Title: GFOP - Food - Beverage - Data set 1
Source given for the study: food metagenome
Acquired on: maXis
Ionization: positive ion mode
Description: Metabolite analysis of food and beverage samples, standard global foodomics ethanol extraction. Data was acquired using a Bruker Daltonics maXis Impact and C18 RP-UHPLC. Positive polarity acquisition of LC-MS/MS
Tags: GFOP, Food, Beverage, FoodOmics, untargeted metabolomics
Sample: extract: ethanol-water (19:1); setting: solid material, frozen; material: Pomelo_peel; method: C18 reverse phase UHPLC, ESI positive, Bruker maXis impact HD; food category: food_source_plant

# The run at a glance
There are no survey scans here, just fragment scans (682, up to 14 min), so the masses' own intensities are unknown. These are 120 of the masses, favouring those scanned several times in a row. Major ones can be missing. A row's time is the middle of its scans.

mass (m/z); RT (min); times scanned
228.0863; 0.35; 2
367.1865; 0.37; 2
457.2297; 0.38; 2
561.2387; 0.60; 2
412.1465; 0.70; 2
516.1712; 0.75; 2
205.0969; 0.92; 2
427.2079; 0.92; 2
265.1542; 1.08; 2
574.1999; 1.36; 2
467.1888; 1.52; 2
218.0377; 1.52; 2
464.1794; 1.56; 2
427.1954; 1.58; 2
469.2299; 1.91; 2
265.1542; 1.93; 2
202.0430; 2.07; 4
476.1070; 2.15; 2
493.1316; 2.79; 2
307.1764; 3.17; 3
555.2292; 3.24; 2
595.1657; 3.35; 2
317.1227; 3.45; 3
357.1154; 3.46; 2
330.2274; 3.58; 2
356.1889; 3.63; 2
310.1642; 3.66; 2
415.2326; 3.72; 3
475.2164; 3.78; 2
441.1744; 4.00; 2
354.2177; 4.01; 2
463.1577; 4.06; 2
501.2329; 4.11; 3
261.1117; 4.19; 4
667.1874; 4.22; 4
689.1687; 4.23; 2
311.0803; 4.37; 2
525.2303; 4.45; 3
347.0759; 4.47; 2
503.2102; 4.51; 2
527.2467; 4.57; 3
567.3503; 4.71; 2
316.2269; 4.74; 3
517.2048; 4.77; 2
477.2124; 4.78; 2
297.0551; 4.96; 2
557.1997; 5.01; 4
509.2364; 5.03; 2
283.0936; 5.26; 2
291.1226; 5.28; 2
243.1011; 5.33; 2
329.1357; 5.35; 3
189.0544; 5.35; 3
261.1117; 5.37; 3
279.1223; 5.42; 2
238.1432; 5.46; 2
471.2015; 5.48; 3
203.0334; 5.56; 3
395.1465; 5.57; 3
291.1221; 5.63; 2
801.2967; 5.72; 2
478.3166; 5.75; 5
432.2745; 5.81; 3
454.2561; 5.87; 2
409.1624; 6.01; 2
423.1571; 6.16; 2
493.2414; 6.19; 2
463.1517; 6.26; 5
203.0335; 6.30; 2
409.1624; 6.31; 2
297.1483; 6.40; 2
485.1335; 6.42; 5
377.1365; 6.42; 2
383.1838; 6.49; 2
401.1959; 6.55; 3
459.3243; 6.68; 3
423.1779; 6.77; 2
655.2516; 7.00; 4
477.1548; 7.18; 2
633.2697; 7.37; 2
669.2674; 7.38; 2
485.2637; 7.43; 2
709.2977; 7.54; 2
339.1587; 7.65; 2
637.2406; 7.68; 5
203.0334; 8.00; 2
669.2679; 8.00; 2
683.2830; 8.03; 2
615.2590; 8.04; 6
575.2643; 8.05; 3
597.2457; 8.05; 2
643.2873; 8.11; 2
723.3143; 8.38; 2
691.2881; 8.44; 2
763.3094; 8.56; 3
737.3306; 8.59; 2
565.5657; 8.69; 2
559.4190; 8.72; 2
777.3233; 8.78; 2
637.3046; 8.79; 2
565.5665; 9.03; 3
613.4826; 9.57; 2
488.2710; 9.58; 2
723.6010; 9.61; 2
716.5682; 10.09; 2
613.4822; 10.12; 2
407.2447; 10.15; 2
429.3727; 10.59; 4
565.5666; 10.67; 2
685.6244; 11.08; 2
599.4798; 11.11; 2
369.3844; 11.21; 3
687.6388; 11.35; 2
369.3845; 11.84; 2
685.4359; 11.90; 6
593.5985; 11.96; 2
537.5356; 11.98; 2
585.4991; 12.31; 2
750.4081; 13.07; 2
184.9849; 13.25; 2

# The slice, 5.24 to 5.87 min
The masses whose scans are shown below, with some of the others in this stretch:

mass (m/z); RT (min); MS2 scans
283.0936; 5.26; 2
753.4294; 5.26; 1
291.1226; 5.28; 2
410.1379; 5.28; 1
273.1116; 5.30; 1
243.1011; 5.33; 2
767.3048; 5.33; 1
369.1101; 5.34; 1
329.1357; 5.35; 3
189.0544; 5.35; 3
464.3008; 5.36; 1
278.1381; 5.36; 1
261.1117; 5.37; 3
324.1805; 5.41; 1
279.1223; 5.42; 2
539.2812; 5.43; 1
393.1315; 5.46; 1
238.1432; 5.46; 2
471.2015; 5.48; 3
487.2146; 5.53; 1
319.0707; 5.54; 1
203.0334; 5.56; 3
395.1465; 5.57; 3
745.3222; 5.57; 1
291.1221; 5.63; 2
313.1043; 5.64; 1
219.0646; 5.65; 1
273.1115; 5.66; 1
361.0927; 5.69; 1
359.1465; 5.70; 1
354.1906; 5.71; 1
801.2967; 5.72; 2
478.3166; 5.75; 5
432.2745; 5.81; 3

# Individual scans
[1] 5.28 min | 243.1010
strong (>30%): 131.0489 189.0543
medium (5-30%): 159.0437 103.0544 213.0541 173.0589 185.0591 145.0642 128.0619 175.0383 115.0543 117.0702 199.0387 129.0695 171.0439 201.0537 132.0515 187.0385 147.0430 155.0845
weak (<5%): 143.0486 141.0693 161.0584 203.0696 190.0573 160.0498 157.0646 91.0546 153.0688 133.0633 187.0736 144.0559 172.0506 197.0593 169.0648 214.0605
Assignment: Ion formula C15H15O3+; adduct and structure open.
Peak assignments:
- 103.0544 C8H7+
- 115.0543 C9H7+
- 117.0702 C9H9+
- 128.0619 C10H8+•
- 129.0695 C10H9+
- 131.0489 C9H7O+
- 141.0693 C11H9+
- 143.0486 C10H7O+
- 145.0642 C10H9O+ loss of C5H6O2
- 147.0430 C9H7O2+ loss of C6H8O
- 155.0845 C12H11+ loss of C3H4O3
- 159.0437 C10H7O2+ loss of C5H8O
- 171.0439 C11H7O2+ loss of C4H8O
- 173.0589 C11H9O2+ loss of C4H6O
- 175.0383 C10H7O3+ loss of C5H8
- 185.0591 C12H9O2+ loss of C3H6O
- 187.0385 C11H7O3+ loss of C4H8
- 189.0543 C11H9O3+ loss of C4H6
- 199.0387 C12H7O3+ loss of C3H8
- 201.0537 C12H9O3+ loss of C3H6
- 203.0696 C12H11O3+ loss of C3H4
- 213.0541 C13H9O3+ loss of C2H6

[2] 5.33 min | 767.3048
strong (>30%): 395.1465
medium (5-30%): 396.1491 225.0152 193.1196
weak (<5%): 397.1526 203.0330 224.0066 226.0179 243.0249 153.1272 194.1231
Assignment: Likely formula C21H24O6 ([2M+Na]+, ion C42H48NaO12+). Another ion of the same compound would help confirm this.
Peak assignments:
- 193.1196 C10H18NaO2+
- 225.0152 C11H6NaO4+
- 395.1465 C21H24NaO6+

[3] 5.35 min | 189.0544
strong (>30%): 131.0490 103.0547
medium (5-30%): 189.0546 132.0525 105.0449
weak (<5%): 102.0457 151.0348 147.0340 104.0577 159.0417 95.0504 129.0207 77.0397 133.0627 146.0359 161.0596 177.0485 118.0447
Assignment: Ion formula C11H9O3+; adduct and structure open. May be an in-source fragment.
Peak assignments:
- 103.0547 C8H7+ loss of C3H2O3
- 131.0490 C9H7O+ loss of C2H2O2
- 189.0546 C11H9O3+ (precursor)

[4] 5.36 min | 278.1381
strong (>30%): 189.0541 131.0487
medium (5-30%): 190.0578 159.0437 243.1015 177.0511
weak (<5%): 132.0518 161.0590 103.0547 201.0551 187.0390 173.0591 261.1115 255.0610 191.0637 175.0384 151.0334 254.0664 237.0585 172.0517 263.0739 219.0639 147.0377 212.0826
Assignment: Likely formula C15H16O4 ([M+NH4]+, ion C15H20NO4+). Class: Coumarins and derivatives.
Possible structures for C15H16O4 [M+NH4]+ (probability):
- Isomeranzin, COc1ccc2ccc(=O)oc2c1CC(=O)C(C)C: 0.28
- Meranzin, COc1ccc2ccc(=O)oc2c1CC1OC1(C)C: 0.07
- none of these: 0.65
Peak assignments:
- 131.0487 C9H7O+
- 159.0437 C10H7O2+
- 189.0541 C11H9O3+ loss of C4H11NO
- 243.1015 C15H15O3+ loss of H2O + NH3

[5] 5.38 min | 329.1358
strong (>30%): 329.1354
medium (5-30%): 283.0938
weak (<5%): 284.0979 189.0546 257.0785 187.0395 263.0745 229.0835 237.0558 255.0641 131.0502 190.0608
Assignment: Likely formula C17H22O5 ([M+Na]+, ion C17H22NaO5+).
Possible structures for C17H22O5 [M+Na]+ (probability):
- CCOC(C)(C)C(O)Cc1c(OC)ccc2ccc(=O)oc12: 0.36
- 8-(2-ethoxy-3-hydroxy-3-methylbutyl)-7-methoxychromen-2-one, CCOC(Cc1c(OC)ccc2ccc(=O)oc12)C(C)(C)O: 0.05
- none of these: 0.59
Peak assignments:
- 187.0395 C11H7O3+
- 189.0546 C11H9O3+
- 229.0835 C12H14NaO3+
- 257.0785 C13H14NaO4+ loss of C4H8O
- 283.0938 C15H16NaO4+ loss of C2H6O
- 329.1354 C17H22NaO5+ (precursor)

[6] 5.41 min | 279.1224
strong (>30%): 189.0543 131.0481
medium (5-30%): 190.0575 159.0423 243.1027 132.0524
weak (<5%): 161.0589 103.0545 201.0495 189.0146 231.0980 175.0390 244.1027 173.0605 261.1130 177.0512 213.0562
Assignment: Putatively Meranzin (C15H18O5, [M+H]+): o1c(=O)ccc2ccc(OC)c(CC(O)C(C)(C)O)c12.
Peak assignments:
- 131.0481 C9H7O+
- 161.0589 C10H9O2+
- 175.0390 C10H7O3+ (piece *c1c(OC)ccc2ccc(=O)oc12)
- 189.0543 C11H9O3+ (piece *Cc1c(OC)ccc2ccc(=O)oc12)

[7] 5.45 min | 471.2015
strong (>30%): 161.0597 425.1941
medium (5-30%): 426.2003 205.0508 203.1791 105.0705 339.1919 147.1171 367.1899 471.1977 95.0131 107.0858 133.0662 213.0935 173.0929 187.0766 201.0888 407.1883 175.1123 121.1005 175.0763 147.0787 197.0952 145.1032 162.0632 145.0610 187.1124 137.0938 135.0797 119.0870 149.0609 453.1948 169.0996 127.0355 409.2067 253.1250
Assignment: [M+H]+ of C26H30O8: Limonin, CC1(C)OC2CC(=O)OCC23C1CC(=O)C1(C)C3CCC2(C)C(c3ccoc3)OC(=O)C3OC321, or an isomer much like it.
Possible structures for C26H30O8 [M+H]+ (probability):
- Limonin, CC1(C)OC2CC(=O)OCC23C1CC(=O)C1(C)C3CCC2(C)C(c3ccoc3)OC(=O)C3OC321: 0.42
- none of these: 0.58
Peak assignments:
- 95.0131 C5H3O2+
- 105.0705 C8H9+
- 107.0858 C8H11+
- 121.1005 C9H13+
- 135.0797 C9H11O+
- 147.1171 C11H15+
- 161.0597 C10H9O2+
- 175.1123 C12H15O+
- 197.0952 C14H13O+
- 203.1791 C15H23+
- 367.1899 C23H27O4+
- 425.1941 C25H29O6+ loss of CH2O2
- 471.1977 C26H31O8+ (precursor)

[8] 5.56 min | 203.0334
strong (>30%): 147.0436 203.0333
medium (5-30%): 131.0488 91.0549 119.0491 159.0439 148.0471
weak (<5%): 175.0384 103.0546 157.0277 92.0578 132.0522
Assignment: Ion formula C11H7O4+; adduct and structure open.
Peak assignments:
- 119.0491 C8H7O+ loss of C3O3
- 131.0488 C9H7O+ loss of C2O3
- 147.0436 C9H7O2+ loss of C2O2
- 159.0439 C10H7O2+ loss of CO2
- 203.0333 C11H7O4+ (precursor)

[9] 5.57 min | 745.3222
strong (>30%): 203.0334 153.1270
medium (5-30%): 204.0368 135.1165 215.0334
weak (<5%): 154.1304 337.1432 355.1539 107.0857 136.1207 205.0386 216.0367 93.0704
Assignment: Ion formula C42H49O12+; adduct and structure open.
Peak assignments:
- 135.1165 C10H15+
- 153.1270 C10H17O+
- 203.0334 C11H7O4+
- 215.0334 C12H7O4+

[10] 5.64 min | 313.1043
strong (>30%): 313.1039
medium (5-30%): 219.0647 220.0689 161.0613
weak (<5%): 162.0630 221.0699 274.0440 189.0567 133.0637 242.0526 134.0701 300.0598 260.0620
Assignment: Ion formula C16H18NaO5+; adduct and structure open. Another ion of the same compound would help confirm this.

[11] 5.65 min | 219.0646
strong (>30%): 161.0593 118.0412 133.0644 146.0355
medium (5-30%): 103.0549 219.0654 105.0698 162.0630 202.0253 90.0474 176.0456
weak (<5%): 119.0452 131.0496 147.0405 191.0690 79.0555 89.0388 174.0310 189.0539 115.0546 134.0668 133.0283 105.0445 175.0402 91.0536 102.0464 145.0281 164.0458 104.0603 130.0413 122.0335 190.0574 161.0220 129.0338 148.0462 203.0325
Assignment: Level 3: related to the [M+H]+ ion of Anhydrobrazilic Acid, COc1ccc2c(=O)c(CC(=O)O)coc2c1, with -O (-15.9949 Da). Ion C12H11O4+, neutral C12H10O4. Probably one oxygen fewer (a deoxy form); the site is not known. The scaffold is a hypothesis.
Peak assignments:
- 89.0388 C7H5+
- 103.0549 C8H7+
- 105.0698 C8H9+
- 115.0546 C9H7+
- 118.0412 C8H6O+•
- 129.0338 C9H5O+ loss of C3H6O3
- 133.0644 C9H9O+ loss of C3H2O3
- 146.0355 C9H6O2+•
- 161.0593 C10H9O2+ loss of C2H2O2
- 189.0539 C11H9O3+ loss of CH2O
- 219.0654 C12H11O4+ (precursor)

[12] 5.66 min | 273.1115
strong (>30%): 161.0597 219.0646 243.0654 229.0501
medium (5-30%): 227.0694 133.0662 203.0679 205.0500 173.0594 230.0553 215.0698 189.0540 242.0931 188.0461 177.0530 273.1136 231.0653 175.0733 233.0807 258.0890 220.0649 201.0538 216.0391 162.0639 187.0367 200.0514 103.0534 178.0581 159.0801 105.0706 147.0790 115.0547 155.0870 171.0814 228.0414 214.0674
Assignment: Ion formula C16H17O4+; adduct and structure open. Class: Coumarins and derivatives.
Peak assignments:
- 103.0534 C8H7+
- 105.0706 C8H9+
- 115.0547 C9H7+
- 159.0801 C11H11O+
- 161.0597 C10H9O2+
- 173.0594 C11H9O2+
- 188.0461 C11H8O3+•
- 189.0540 C11H9O3+ loss of C5H8O
- 201.0538 C12H9O3+ loss of C4H8O
- 205.0500 C11H9O4+ loss of C5H8
- 215.0698 C13H11O3+ loss of C3H6O
- 219.0646 C12H11O4+ loss of C4H6
- 227.0694 C14H11O3+ loss of C2H6O
- 229.0501 C13H9O4+ loss of C3H8
- 231.0653 C13H11O4+ loss of C3H6
- 233.0807 C13H13O4+ loss of C3H4
- 242.0931 C15H14O3+•
- 243.0654 C14H11O4+ loss of C2H6
- 258.0890 C15H14O4+•
- 273.1136 C16H17O4+ (precursor)

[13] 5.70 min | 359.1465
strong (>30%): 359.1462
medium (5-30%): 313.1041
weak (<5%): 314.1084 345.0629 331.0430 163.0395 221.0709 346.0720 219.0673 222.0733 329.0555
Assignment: Ion formula probably C18H24NaO6+. This scan alone may not settle the call.
Peak assignments:
- 313.1041 C16H18NaO5+ loss of C2H6O
- 359.1462 C18H24NaO6+ (precursor)

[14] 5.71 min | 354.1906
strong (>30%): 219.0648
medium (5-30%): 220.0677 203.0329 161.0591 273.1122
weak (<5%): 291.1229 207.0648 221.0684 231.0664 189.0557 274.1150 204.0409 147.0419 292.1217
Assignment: Likely formula C18H24O6 ([M+NH4]+, ion C18H28NO6+). Some main peaks are unassigned, so the spectrum may be mixed.

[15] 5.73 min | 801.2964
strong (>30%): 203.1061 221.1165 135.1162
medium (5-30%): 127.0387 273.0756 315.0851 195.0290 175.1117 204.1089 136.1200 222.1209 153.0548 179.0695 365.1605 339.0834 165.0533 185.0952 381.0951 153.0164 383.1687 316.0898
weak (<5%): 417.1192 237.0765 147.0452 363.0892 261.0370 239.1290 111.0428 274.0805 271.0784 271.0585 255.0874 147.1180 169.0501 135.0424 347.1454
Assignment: By mass alone: 153.0548 C8H9O3+, 135.1162 C10H15+, 127.0387 C6H7O3+. No confident formula. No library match.

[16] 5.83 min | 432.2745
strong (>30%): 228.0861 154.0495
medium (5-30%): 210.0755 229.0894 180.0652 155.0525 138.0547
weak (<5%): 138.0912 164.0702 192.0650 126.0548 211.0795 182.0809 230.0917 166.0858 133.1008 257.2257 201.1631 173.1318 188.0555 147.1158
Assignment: By mass alone: 154.0495 C7H8NO3+, 138.0547 C7H8NO2+. No confident formula. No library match.

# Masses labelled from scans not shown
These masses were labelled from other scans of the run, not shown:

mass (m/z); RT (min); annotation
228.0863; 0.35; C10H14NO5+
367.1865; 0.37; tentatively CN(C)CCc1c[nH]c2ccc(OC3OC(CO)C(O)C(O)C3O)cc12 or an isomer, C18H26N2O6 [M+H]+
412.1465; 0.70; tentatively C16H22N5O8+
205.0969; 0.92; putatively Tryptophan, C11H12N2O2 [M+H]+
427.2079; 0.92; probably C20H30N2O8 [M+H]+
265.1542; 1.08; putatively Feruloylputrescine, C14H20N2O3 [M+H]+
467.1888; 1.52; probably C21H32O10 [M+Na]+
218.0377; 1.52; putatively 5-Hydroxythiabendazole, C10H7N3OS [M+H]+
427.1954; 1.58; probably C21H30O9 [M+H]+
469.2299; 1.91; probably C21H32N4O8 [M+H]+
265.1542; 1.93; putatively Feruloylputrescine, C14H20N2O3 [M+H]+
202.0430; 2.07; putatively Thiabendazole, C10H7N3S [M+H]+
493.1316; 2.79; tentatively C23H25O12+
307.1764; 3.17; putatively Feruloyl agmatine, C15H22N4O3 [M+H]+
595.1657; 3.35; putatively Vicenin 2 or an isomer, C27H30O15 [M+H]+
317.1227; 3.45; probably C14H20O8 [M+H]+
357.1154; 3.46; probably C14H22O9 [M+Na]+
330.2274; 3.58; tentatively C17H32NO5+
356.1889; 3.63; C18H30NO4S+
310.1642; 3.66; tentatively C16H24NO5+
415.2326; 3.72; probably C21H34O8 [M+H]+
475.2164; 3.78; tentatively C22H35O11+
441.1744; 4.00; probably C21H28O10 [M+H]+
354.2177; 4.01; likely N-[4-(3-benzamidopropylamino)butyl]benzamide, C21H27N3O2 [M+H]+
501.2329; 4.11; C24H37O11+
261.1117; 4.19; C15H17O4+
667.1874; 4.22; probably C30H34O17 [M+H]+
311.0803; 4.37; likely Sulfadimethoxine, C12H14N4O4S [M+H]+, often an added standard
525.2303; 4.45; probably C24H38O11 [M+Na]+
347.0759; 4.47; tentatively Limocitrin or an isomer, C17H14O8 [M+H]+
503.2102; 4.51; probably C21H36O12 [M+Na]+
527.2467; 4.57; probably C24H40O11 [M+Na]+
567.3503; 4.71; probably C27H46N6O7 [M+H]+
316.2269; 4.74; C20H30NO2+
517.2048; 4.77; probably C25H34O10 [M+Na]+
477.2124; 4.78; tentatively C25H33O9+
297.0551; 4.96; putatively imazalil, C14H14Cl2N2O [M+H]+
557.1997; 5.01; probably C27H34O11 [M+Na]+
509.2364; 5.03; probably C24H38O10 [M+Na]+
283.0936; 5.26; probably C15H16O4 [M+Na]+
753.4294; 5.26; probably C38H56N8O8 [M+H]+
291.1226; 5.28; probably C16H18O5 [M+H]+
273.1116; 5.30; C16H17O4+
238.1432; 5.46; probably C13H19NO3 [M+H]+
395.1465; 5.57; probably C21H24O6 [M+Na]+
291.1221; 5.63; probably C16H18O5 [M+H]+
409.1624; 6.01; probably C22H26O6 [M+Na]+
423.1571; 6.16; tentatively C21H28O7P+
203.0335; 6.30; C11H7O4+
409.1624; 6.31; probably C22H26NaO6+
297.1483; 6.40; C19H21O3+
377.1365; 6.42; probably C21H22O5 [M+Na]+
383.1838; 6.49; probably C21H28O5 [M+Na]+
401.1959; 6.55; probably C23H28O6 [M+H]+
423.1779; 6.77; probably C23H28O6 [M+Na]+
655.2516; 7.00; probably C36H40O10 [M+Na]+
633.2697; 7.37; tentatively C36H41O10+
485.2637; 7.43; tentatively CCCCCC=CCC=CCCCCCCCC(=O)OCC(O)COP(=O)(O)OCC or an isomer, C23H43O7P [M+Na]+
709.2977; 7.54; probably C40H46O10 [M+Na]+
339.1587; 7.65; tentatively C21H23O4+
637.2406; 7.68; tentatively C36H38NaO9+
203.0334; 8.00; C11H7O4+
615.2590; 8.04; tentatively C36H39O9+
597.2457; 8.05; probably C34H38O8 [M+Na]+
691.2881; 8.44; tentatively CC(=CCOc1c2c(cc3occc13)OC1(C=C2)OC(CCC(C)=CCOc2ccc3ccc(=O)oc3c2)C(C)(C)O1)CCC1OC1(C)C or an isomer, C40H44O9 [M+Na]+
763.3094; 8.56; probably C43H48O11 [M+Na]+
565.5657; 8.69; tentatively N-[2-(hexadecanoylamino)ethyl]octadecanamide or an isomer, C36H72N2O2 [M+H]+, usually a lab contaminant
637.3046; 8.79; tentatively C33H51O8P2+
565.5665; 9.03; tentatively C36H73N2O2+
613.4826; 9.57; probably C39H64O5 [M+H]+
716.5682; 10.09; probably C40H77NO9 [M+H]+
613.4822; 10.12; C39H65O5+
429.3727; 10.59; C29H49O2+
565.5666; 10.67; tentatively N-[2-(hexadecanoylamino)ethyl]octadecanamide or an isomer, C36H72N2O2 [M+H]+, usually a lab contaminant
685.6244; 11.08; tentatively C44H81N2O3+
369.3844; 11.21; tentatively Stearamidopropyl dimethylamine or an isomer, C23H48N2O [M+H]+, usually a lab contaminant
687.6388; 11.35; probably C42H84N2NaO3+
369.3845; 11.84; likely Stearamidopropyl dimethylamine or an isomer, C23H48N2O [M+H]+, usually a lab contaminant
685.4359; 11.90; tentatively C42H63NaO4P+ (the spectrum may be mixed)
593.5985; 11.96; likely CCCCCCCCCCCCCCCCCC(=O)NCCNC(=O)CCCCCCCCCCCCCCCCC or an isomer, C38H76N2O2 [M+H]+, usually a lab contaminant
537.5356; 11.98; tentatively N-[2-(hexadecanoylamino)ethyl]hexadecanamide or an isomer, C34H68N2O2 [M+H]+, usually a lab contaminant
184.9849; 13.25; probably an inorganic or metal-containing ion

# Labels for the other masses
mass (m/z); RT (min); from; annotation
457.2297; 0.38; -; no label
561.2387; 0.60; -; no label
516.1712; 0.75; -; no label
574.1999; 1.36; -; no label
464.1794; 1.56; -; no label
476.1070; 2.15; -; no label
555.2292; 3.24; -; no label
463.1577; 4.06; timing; probably [M+Na]+ of the molecule that gives 441.1744 (C21H28O10)
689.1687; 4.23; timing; probably [M+Na]+ of the molecule that gives 667.1874 (C30H34O17)
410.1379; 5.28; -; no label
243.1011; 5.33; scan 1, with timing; probably [M+H-H2O]+ of the molecule that gives 278.1381 (C15H16O4)
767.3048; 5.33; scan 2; probably C21H24O6 [2M+Na]+
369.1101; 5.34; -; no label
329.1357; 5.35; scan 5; probably C17H22O5 [M+Na]+
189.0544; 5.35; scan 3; C11H9O3+
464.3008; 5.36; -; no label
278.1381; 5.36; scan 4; probably C15H16O4 [M+NH4]+
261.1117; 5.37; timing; probably [M+H]+ of the molecule that gives 278.1381 (C15H16O4)
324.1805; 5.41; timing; probably [M+NH4]+ of the molecule that gives 329.1357 (C17H22O5)
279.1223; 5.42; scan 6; putatively Meranzin, C15H18O5 [M+H]+
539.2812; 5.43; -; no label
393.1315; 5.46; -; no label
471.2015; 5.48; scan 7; Limonin or an isomer, C26H30O8 [M+H]+
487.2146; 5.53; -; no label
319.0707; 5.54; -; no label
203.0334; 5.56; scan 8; C11H7O4+
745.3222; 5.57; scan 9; C42H49O12+
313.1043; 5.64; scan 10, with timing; probably [M+Na]+ of the molecule that gives 291.1221 (C16H18O5)
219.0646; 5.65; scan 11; probably C12H10O4 [M+H]+
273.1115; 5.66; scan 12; C16H17O4+
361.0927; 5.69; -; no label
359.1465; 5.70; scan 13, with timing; probably [M+Na]+ of the molecule that gives 354.1906 (C18H24O6)
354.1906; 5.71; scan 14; probably C18H24O6 [M+NH4]+ (the spectrum may be mixed)
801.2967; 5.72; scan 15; no label
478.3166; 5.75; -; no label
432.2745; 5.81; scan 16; no label
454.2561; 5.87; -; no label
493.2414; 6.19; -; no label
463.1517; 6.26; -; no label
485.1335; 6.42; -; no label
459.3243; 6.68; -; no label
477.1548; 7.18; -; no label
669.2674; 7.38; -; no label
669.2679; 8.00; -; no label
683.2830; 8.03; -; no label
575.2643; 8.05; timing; probably [M+H]+ of the molecule that gives 597.2457 (C34H38O8)
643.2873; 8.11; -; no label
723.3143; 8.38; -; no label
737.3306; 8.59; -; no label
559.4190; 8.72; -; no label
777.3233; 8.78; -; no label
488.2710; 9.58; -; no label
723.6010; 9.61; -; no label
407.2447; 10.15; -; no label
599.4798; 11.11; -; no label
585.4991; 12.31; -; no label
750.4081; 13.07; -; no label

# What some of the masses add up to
- At 4.00 min, 2 masses probably come from one molecule, C21H28O10: 441.1744 [M+H]+ and 463.1577 [M+Na]+.
- At 4.22 min, 2 masses probably come from one molecule, C30H34O17: 667.1874 [M+H]+ and 689.1687 [M+Na]+.
- At 5.35 min, 2 masses probably come from one molecule, C17H22O5: 329.1357 [M+Na]+ and 324.1805 [M+NH4]+.
- At 5.36 min, 3 masses probably come from one molecule, C15H16O4: 278.1381 [M+NH4]+, 261.1117 [M+H]+ and 243.1011 [M+H-H2O]+.
- At 5.63 min, 2 masses probably come from one molecule, C16H18O5: 291.1221 [M+H]+ and 313.1043 [M+Na]+.
- At 5.71 min, 2 masses probably come from one molecule, C18H24O6: 354.1906 [M+NH4]+ and 359.1465 [M+Na]+.
- At 8.05 min, 2 masses probably come from one molecule, C34H38O8: 597.2457 [M+Na]+ and 575.2643 [M+H]+.